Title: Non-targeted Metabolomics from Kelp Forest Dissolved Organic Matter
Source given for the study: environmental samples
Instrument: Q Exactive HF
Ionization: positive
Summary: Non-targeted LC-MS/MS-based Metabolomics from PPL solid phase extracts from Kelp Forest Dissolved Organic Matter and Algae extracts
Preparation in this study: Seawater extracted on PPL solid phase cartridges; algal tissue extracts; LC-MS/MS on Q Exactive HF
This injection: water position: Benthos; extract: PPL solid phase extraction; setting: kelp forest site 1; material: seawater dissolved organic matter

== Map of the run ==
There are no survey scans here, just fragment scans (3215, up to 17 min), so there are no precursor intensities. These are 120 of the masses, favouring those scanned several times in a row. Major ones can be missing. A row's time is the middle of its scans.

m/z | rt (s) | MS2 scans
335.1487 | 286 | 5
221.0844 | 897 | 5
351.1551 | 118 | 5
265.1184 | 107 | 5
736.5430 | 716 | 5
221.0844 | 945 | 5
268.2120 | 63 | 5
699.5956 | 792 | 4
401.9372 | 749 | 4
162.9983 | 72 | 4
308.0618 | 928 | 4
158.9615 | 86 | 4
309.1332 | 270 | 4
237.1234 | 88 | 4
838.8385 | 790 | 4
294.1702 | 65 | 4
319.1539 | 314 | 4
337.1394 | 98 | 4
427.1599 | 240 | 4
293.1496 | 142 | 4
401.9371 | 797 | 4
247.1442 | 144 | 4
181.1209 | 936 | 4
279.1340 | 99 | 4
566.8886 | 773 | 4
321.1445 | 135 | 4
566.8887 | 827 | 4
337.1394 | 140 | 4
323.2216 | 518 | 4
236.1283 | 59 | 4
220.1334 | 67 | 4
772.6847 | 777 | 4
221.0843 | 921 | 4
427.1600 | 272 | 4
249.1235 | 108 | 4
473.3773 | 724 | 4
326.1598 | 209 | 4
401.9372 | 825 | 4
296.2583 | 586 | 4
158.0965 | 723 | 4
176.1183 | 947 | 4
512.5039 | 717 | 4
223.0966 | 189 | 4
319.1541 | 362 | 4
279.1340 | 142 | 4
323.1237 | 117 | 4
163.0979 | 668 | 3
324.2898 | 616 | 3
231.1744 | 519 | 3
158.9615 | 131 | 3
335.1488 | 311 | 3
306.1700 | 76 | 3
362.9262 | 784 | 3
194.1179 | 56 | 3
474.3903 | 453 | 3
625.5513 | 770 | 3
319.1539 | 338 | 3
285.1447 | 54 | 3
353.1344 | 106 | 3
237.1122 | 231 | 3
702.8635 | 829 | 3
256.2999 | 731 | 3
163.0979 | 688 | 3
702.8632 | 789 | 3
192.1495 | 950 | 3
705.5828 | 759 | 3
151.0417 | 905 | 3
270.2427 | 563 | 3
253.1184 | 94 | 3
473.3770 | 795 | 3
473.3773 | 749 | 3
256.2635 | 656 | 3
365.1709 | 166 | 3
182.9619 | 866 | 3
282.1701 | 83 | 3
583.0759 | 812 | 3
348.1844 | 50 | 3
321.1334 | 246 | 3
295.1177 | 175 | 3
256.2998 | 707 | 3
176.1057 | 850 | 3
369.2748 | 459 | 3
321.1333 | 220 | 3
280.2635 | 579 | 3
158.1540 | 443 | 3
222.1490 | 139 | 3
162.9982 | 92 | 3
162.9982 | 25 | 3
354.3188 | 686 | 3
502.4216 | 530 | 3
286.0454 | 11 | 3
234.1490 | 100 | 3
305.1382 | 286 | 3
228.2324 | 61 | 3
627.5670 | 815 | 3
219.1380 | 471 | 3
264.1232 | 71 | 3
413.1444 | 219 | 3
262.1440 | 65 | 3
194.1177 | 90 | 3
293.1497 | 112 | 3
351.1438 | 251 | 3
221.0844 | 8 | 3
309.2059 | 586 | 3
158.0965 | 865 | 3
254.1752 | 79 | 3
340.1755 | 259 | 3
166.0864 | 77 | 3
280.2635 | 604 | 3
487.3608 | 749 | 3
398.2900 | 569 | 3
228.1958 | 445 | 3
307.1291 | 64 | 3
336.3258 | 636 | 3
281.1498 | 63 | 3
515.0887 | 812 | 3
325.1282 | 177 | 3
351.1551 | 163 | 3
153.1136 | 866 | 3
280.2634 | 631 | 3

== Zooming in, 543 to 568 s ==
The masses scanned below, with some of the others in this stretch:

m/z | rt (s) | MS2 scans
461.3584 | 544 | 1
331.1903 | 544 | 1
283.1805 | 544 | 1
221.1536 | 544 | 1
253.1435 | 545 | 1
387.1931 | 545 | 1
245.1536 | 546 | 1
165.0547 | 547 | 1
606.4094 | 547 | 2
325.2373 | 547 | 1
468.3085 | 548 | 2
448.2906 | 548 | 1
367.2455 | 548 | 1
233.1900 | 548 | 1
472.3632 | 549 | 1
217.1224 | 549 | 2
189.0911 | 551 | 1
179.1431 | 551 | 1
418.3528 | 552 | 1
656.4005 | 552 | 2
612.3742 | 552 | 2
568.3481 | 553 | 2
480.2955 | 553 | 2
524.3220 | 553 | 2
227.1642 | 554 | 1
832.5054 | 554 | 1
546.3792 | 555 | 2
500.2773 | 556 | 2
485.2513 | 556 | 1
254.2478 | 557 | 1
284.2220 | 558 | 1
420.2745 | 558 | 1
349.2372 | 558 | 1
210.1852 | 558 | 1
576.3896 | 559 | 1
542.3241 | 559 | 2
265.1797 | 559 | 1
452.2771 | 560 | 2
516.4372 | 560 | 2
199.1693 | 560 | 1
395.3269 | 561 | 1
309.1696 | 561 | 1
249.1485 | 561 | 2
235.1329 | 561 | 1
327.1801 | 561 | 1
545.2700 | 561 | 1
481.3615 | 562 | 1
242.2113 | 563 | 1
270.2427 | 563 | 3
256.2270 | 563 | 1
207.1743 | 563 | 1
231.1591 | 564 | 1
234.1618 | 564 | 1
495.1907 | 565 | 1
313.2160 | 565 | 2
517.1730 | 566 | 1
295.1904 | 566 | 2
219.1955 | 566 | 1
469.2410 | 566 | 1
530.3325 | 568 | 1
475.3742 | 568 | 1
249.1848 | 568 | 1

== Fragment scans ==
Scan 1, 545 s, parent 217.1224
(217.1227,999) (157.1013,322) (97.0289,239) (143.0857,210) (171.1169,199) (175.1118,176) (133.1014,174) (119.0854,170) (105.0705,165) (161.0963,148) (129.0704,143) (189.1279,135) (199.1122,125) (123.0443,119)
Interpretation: Composition C14H17O2+; not identified further.
Annotated peaks:
  217.1227 = C14H17O2+ precursor
  199.1122 = C14H15O+
  189.1279 = C13H17O+
  175.1118 = C12H15O+
  171.1169 = C13H15+
  161.0963 = C11H13O+
  157.1013 = C12H13+
  143.0857 = C11H11+
  133.1014 = C10H13+
  129.0704 = C10H9+
  123.0443 = C7H7O2+
  119.0854 = C9H11+
  105.0705 = C8H9+
  97.0289 = C5H5O2+

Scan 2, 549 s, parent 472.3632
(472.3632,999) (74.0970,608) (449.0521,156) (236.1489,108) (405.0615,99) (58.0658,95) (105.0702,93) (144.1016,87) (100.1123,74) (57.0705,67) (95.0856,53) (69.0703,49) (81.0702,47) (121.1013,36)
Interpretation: lyso-DGTS or lyso-DGTA betaine lipid; LDGTS 16:1; C26H49NO6; [M+H]+. Double-bond position and branching are not determined.
Annotated peaks:
  472.3632 = C26H50NO6+ precursor
  144.1016 = C7H14NO2+
  121.1013 = C9H13+
  105.0702 = C8H9+
  100.1123 = C6H14N+
  95.0856 = C7H11+
  81.0702 = C6H9+
  74.0970 = C4H12N+
  69.0703 = C5H9+
  58.0658 = C3H8N+
  57.0705 = C4H9+

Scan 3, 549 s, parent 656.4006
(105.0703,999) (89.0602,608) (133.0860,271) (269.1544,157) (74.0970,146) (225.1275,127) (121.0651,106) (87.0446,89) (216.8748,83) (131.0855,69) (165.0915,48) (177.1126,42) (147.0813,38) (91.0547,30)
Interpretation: Ion C34H58NO11+, likely [M+NH4]+ of C34H54O11; structure open.
Annotated peaks:
  269.1544 = C18H21O2+
  225.1275 = C16H17O+
  177.1126 = C8H17O4+
  165.0915 = C10H13O2+
  133.0860 = C6H13O3+
  131.0855 = C10H11+
  121.0651 = C8H9O+
  105.0703 = C8H9+
  89.0602 = C4H9O2+
  87.0446 = C4H7O2+
Ranked candidates for C34H54O11 [M+NH4]+:
  CC(c1ccccc1)c1ccc(OCCOCCOCCOCCOCCOCCOCCOCCOCCOCCO)cc1 (in silico) (0.08)
  CC(c1ccccc1)c1ccccc1OCCOCCOCCOCCOCCOCCOCCOCCOCCOCCO (in silico) (0.03)
  none of these (0.89)

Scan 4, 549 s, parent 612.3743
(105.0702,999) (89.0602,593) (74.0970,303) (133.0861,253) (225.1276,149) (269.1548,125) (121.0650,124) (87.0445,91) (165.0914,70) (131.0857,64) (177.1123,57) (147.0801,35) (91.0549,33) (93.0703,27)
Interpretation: Composition C32H54NO10+; not identified further.
Annotated peaks:
  269.1548 = C18H21O2+
  225.1276 = C16H17O+
  177.1123 = C8H17O4+
  165.0914 = C10H13O2+
  133.0861 = C6H13O3+
  131.0857 = C10H11+
  121.0650 = C8H9O+
  105.0702 = C8H9+
  89.0602 = C4H9O2+
  87.0445 = C4H7O2+

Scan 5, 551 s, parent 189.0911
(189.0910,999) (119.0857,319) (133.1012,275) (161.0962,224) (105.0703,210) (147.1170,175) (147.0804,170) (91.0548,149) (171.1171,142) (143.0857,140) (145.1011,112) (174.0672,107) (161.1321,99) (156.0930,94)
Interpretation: Composition C12H13O2+; not identified further.
Annotated peaks:
  189.0910 = C12H13O2+ precursor
  174.0672 = C11H10O2+•
  161.0962 = C11H13O+
  147.0804 = C10H11O+
  145.1011 = C11H13+
  143.0857 = C11H11+
  133.1012 = C10H13+
  119.0857 = C9H11+
  105.0703 = C8H9+
  91.0548 = C7H7+

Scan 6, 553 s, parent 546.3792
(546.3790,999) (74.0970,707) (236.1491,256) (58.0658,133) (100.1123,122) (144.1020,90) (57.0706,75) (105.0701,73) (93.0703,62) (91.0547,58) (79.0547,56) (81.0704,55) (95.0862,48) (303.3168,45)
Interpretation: Fragments are those of a lyso-DGTS or lyso-DGTA betaine lipid. Mass fits LDGTS 22:6, C32H51NO6, as [M+H]+.
Annotated peaks:
  546.3790 = C32H52NO6+ precursor
  236.1491 = C10H22NO5+
  144.1020 = C7H14NO2+
  105.0701 = C8H9+
  100.1123 = C6H14N+
  95.0862 = C7H11+
  93.0703 = C7H9+
  91.0547 = C7H7+
  81.0704 = C6H9+
  79.0547 = C6H7+
  74.0970 = C4H12N+
  58.0658 = C3H8N+
  57.0706 = C4H9+

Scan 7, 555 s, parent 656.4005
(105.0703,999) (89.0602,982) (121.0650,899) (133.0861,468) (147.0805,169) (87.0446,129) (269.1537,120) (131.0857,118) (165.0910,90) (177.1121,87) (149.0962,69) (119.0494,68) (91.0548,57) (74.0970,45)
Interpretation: Ion C34H58NO11+, likely [M+NH4]+ of C34H54O11; structure open.
Annotated peaks:
  269.1537 = C18H21O2+
  177.1121 = C8H17O4+
  165.0910 = C10H13O2+
  149.0962 = C10H13O+
  147.0805 = C10H11O+
  133.0861 = C6H13O3+
  131.0857 = C10H11+
  121.0650 = C8H9O+
  119.0494 = C8H7O+
  105.0703 = C8H9+
  91.0548 = C7H7+
  89.0602 = C4H9O2+
  87.0446 = C4H7O2+
Ranked candidates for C34H54O11 [M+NH4]+:
  CC(c1ccccc1)c1ccc(OCCOCCOCCOCCOCCOCCOCCOCCOCCOCCO)cc1 (in silico) (0.08)
  CC(c1ccccc1)c1ccccc1OCCOCCOCCOCCOCCOCCOCCOCCOCCOCCO (in silico) (0.03)
  none of these (0.89)

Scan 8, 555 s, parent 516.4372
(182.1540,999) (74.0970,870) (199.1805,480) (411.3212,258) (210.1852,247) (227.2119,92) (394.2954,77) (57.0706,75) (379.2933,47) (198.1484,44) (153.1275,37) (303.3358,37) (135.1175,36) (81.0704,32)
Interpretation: By mass alone: 74.0970 C4H12N+. Formula candidates: C28H58N3O5+, score 0.15.

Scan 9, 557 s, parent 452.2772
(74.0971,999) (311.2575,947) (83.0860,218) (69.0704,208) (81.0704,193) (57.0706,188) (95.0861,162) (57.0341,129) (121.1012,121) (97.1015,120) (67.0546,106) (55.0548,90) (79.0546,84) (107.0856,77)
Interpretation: Level 3: LPE 16:1 | C21H42NO7P | [M+H]+.
Annotated peaks:
  121.1012 = C9H13+
  107.0856 = C8H11+
  97.1015 = C7H13+
  95.0861 = C7H11+
  83.0860 = C6H11+
  81.0704 = C6H9+
  79.0546 = C6H7+
  74.0971 = C4H12N+
  69.0704 = C5H9+
  67.0546 = C5H7+
  57.0706 = C4H9+
  57.0341 = C3H5O+
  55.0548 = C4H7+

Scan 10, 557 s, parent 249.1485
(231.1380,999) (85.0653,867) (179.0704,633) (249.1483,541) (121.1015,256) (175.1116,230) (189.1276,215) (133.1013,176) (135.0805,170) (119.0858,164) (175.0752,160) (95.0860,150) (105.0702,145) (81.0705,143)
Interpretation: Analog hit: 9a-hydroxy-3,4a,5-trimethyl-5,6,7,8,8a,9-hexahydro-4H-benzo[f][1]benzofuran-2-one | CC1=C2CC3(C)C(C)CCCC3CC2(O)OC1=O | [M+H-H2O]+ | delta +15.9949 | +O. Ion formula C15H21O3+. The link is tentative.
Annotated peaks:
  249.1483 = C15H21O3+ precursor
  231.1380 = C15H19O2+
  179.0704 = C10H11O3+
  175.1116 = C12H15O+
  175.0752 = C11H11O2+
  135.0805 = C9H11O+
  133.1013 = C10H13+
  121.1015 = C9H13+
  119.0858 = C9H11+
  105.0702 = C8H9+
  95.0860 = C7H11+
  85.0653 = C5H9O+
  81.0705 = C6H9+

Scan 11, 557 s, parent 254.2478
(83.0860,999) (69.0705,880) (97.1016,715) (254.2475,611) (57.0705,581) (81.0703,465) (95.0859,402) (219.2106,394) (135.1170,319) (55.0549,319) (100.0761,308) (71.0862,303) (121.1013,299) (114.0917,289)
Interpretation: Ion C16H32NO+, likely [M+H]+ of C16H31NO; structure open. Class: Fatty Acyls.
Annotated peaks:
  254.2475 = C16H32NO+ precursor
  219.2106 = C16H27+
  135.1170 = C10H15+
  121.1013 = C9H13+
  114.0917 = C6H12NO+
  100.0761 = C5H10NO+
  97.1016 = C7H13+
  95.0859 = C7H11+
  83.0860 = C6H11+
  81.0703 = C6H9+
  71.0862 = C5H11+
  69.0705 = C5H9+
  57.0705 = C4H9+
  55.0549 = C4H7+

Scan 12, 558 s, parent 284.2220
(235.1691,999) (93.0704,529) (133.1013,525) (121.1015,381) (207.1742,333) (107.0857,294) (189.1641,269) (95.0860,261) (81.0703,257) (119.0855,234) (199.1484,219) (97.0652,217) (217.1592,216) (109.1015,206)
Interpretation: Ion C16H30NO3+, likely [M+NH4]+ of C16H26O3; structure open.
Annotated peaks:
  235.1691 = C15H23O2+
  217.1592 = C15H21O+
  207.1742 = C14H23O+
  199.1484 = C15H19+
  189.1641 = C14H21+
  133.1013 = C10H13+
  121.1015 = C9H13+
  119.0855 = C9H11+
  109.1015 = C8H13+
  107.0857 = C8H11+
  97.0652 = C6H9O+
  95.0860 = C7H11+
  93.0704 = C7H9+
  81.0703 = C6H9+

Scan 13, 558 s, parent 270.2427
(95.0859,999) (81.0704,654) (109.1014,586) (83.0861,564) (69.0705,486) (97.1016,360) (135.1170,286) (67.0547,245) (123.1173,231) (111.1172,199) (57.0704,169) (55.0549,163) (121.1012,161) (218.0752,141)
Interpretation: Composition C16H32NO2+; not identified further.
Annotated peaks:
  135.1170 = C10H15+
  123.1173 = C9H15+
  121.1012 = C9H13+
  111.1172 = C8H15+
  109.1014 = C8H13+
  97.1016 = C7H13+
  95.0859 = C7H11+
  83.0861 = C6H11+
  81.0704 = C6H9+
  69.0705 = C5H9+
  67.0547 = C5H7+
  57.0704 = C4H9+
  55.0549 = C4H7+

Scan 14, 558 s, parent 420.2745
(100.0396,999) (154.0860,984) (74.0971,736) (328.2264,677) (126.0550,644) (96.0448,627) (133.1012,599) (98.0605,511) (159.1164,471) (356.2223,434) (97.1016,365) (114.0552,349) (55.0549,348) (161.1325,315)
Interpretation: Composition C24H38NO5+; not identified further.
Annotated peaks:
  356.2223 = C22H30NO3+
  161.1325 = C12H17+
  159.1164 = C12H15+
  154.0860 = C8H12NO2+
  133.1012 = C10H13+
  126.0550 = C6H8NO2+
  114.0552 = C5H8NO2+
  100.0396 = C4H6NO2+
  98.0605 = C5H8NO+
  97.1016 = C7H13+
  96.0448 = C5H6NO+
  74.0971 = C4H12N+
  55.0549 = C4H7+

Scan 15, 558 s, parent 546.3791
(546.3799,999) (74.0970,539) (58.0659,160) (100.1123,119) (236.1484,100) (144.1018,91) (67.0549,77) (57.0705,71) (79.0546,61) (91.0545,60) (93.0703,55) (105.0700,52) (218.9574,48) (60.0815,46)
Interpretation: Composition C32H52NO6+; not identified further.
Annotated peaks:
  546.3799 = C32H52NO6+ precursor
  144.1018 = C7H14NO2+
  105.0700 = C8H9+
  100.1123 = C6H14N+
  93.0703 = C7H9+
  91.0545 = C7H7+
  79.0546 = C6H7+
  74.0970 = C4H12N+
  67.0549 = C5H7+
  60.0815 = C3H10N+
  58.0659 = C3H8N+
  57.0705 = C4H9+

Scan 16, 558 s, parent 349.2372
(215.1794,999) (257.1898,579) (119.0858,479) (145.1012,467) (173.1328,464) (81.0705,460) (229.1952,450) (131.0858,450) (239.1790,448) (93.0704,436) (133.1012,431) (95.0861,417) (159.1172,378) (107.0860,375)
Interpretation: Composition C21H33O4+; not identified further.
Annotated peaks:
  257.1898 = C18H25O+
  229.1952 = C17H25+
  215.1794 = C16H23+
  173.1328 = C13H17+
  159.1172 = C12H15+
  145.1012 = C11H13+
  133.1012 = C10H13+
  131.0858 = C10H11+
  119.0858 = C9H11+
  107.0860 = C8H11+
  95.0861 = C7H11+
  93.0704 = C7H9+
  81.0705 = C6H9+

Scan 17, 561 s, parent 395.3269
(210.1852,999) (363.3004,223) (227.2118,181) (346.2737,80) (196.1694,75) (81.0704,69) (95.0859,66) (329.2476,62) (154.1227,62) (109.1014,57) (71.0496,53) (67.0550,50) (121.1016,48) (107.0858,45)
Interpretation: Ion C23H43N2O3+, likely [M+H]+ of C23H42N2O3; structure open.
Annotated peaks:
  227.2118 = C13H27N2O+
  210.1852 = C13H24NO+
  196.1694 = C12H22NO+
  154.1227 = C9H16NO+
  121.1016 = C9H13+
  109.1014 = C8H13+
  107.0858 = C8H11+
  95.0859 = C7H11+
  81.0704 = C6H9+
  71.0496 = C4H7O+
  67.0550 = C5H7+

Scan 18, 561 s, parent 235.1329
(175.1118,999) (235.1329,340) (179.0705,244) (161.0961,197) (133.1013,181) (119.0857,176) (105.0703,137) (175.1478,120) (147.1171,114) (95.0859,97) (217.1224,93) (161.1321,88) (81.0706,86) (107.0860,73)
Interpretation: Composition C14H19O3+; not identified further.
Annotated peaks:
  235.1329 = C14H19O3+ precursor
  217.1224 = C14H17O2+
  179.0705 = C10H11O3+
  175.1118 = C12H15O+
  161.1321 = C12H17+
  161.0961 = C11H13O+
  147.1171 = C11H15+
  133.1013 = C10H13+
  119.0857 = C9H11+
  107.0860 = C8H11+
  105.0703 = C8H9+
  95.0859 = C7H11+
  81.0706 = C6H9+

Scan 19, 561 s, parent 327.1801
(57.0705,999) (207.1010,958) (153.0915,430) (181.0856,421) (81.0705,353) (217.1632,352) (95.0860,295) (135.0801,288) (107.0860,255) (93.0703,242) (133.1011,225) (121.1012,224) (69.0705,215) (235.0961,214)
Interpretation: Best ion formula, uncertain: C17H27O6+.
Annotated peaks:
  181.0856 = C10H13O3+
  153.0915 = C9H13O2+
  135.0801 = C9H11O+
  133.1011 = C10H13+
  121.1012 = C9H13+
  107.0860 = C8H11+
  95.0860 = C7H11+
  93.0703 = C7H9+
  81.0705 = C6H9+
  69.0705 = C5H9+
  57.0705 = C4H9+

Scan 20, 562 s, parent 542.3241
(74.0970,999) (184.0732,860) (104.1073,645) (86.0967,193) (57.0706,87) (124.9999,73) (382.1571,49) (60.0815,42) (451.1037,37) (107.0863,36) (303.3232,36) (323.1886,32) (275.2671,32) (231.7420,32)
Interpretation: Fragments are those of a lysophosphatidylcholine. Mass fits LPC 20:5, C28H48NO7P, as [M+H]+.
Annotated peaks:
  184.0732 = C5H15NO4P+
  124.9999 = C2H6O4P+
  104.1073 = C5H14NO+
  86.0967 = C5H12N+
  74.0970 = C4H12N+
  60.0815 = C3H10N+
  57.0706 = C4H9+

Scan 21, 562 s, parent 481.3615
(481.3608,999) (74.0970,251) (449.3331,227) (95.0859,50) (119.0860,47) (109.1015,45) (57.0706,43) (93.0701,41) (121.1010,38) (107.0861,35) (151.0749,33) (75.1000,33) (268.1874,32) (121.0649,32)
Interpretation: By mass alone: 121.0649 C8H9O+, 119.0860 C9H11+, 109.1015 C8H13+, 107.0861 C8H11+, 95.0859 C7H11+, 93.0701 C7H9+, 74.0970 C4H12N+.

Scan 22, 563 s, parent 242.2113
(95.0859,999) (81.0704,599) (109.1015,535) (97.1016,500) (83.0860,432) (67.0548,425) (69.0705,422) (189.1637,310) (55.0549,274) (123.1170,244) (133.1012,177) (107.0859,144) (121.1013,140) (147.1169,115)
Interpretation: Composition C14H28NO2+; not identified further.
Annotated peaks:
  189.1637 = C14H21+
  147.1169 = C11H15+
  133.1012 = C10H13+
  123.1170 = C9H15+
  121.1013 = C9H13+
  109.1015 = C8H13+
  107.0859 = C8H11+
  97.1016 = C7H13+
  95.0859 = C7H11+
  83.0860 = C6H11+
  81.0704 = C6H9+
  69.0705 = C5H9+
  67.0548 = C5H7+
  55.0549 = C4H7+

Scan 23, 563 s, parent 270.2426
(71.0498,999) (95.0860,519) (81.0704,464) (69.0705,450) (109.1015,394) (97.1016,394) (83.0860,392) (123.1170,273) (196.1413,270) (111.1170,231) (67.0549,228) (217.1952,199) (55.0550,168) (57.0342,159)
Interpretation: Composition C16H32NO2+; not identified further.
Annotated peaks:
  217.1952 = C16H25+
  123.1170 = C9H15+
  111.1170 = C8H15+
  109.1015 = C8H13+
  97.1016 = C7H13+
  95.0860 = C7H11+
  83.0860 = C6H11+
  81.0704 = C6H9+
  71.0498 = C4H7O+
  69.0705 = C5H9+
  67.0549 = C5H7+
  57.0342 = C3H5O+
  55.0550 = C4H7+

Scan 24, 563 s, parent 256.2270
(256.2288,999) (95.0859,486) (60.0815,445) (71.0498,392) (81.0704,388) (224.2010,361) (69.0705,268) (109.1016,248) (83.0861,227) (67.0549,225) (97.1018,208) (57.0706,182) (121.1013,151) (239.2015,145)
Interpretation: Composition C15H30NO2+; not identified further.
Annotated peaks:
  256.2288 = C15H30NO2+ precursor
  239.2015 = C15H27O2+
  224.2010 = C14H26NO+
  121.1013 = C9H13+
  109.1016 = C8H13+
  97.1018 = C7H13+
  95.0859 = C7H11+
  83.0861 = C6H11+
  81.0704 = C6H9+
  71.0498 = C4H7O+
  69.0705 = C5H9+
  67.0549 = C5H7+
  57.0706 = C4H9+

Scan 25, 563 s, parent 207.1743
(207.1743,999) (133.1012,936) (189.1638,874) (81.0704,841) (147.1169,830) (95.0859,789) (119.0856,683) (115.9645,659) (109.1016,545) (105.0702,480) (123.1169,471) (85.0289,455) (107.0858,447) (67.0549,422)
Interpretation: Composition C14H23O+; not identified further.
Annotated peaks:
  207.1743 = C14H23O+ precursor
  189.1638 = C14H21+
  147.1169 = C11H15+
  133.1012 = C10H13+
  123.1169 = C9H15+
  119.0856 = C9H11+
  109.1016 = C8H13+
  107.0858 = C8H11+
  105.0702 = C8H9+
  95.0859 = C7H11+
  81.0704 = C6H9+
  67.0549 = C5H7+

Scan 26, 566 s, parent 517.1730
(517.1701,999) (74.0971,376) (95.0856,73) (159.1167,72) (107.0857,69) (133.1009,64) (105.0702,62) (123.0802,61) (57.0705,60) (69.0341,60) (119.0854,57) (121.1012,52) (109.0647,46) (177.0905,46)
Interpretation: By mass alone: 121.1012 C9H13+, 119.0854 C9H11+, 109.0647 C7H9O+, 107.0857 C8H11+, 105.0702 C8H9+, 95.0856 C7H11+, 74.0971 C4H12N+, 69.0341 C4H5O+, 57.0705 C4H9+.

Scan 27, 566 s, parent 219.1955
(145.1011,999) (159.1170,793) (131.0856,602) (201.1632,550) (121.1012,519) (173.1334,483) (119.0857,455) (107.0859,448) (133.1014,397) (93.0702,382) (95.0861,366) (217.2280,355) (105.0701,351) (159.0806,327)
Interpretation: Best ion formula, uncertain: C12H27O3+. A better scan would help confirm this.

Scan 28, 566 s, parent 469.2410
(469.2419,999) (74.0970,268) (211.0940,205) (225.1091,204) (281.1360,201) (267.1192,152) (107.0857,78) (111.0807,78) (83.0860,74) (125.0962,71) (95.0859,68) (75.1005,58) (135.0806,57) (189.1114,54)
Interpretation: Composition C22H38NaO9+; not identified further.
Annotated peaks:
  469.2419 = C22H38NaO9+ precursor
  281.1360 = C13H22NaO5+
  211.0940 = C9H16NaO4+
  135.0806 = C9H11O+
  125.0962 = C8H13O+
  111.0807 = C7H11O+
  107.0857 = C8H11+
  95.0859 = C7H11+
  83.0860 = C6H11+

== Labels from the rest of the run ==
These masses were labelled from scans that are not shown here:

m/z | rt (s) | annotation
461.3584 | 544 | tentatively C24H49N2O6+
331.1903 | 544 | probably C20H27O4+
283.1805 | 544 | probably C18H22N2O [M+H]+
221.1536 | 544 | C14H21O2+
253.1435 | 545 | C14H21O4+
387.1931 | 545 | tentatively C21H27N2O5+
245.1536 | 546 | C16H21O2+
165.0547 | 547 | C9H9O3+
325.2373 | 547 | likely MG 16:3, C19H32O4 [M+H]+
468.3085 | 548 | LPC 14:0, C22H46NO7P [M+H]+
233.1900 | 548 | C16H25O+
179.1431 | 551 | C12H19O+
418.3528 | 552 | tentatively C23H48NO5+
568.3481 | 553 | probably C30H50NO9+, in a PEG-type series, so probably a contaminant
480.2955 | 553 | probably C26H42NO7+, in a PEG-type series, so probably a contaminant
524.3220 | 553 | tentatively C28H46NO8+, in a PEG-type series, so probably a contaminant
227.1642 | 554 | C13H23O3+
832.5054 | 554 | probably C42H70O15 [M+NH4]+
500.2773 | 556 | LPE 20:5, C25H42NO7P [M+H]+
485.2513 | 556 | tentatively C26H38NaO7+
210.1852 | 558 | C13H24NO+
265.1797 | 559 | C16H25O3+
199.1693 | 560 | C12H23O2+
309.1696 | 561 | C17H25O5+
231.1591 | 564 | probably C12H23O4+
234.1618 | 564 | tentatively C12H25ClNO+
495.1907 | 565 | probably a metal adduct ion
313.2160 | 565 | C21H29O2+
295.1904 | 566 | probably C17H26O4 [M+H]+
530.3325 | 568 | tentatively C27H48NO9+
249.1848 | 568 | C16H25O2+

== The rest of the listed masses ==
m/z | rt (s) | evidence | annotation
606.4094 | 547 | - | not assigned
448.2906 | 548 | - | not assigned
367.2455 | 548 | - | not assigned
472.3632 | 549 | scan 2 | LDGTS 16:1, C26H49NO6 [M+H]+
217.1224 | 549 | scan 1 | C14H17O2+
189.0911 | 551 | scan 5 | C12H13O2+
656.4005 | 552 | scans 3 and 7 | probably C34H54O11 [M+NH4]+, in a PEG-type series, so probably a contaminant
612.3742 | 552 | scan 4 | C32H54NO10+, in a PEG-type series, so probably a contaminant
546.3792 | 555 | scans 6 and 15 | LDGTS 22:6, C32H51NO6 [M+H]+
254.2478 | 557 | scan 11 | probably C16H31NO [M+H]+
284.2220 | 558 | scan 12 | probably C16H26O3 [M+NH4]+
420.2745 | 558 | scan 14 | C24H38NO5+
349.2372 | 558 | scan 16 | C21H33O4+
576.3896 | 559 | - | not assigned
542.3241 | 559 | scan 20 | LPC 20:5, C28H48NO7P [M+H]+
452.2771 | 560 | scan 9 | LPE 16:1, C21H42NO7P [M+H]+
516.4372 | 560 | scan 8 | not assigned
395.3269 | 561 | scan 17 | probably C23H42N2O3 [M+H]+
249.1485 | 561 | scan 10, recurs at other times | C15H21O3+ (perhaps background, or a peak's tail)
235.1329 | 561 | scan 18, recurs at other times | C14H19O3+ (perhaps background, or a peak's tail)
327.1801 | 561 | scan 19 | tentatively C17H27O6+
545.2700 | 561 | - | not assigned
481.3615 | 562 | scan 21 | not assigned
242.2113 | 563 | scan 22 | C14H28NO2+
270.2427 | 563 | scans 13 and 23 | C16H32NO2+
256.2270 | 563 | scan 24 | C15H30NO2+
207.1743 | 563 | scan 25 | C14H23O+
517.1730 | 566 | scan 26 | not assigned
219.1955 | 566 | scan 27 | tentatively C12H27O3+
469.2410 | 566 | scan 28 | C22H38NaO9+
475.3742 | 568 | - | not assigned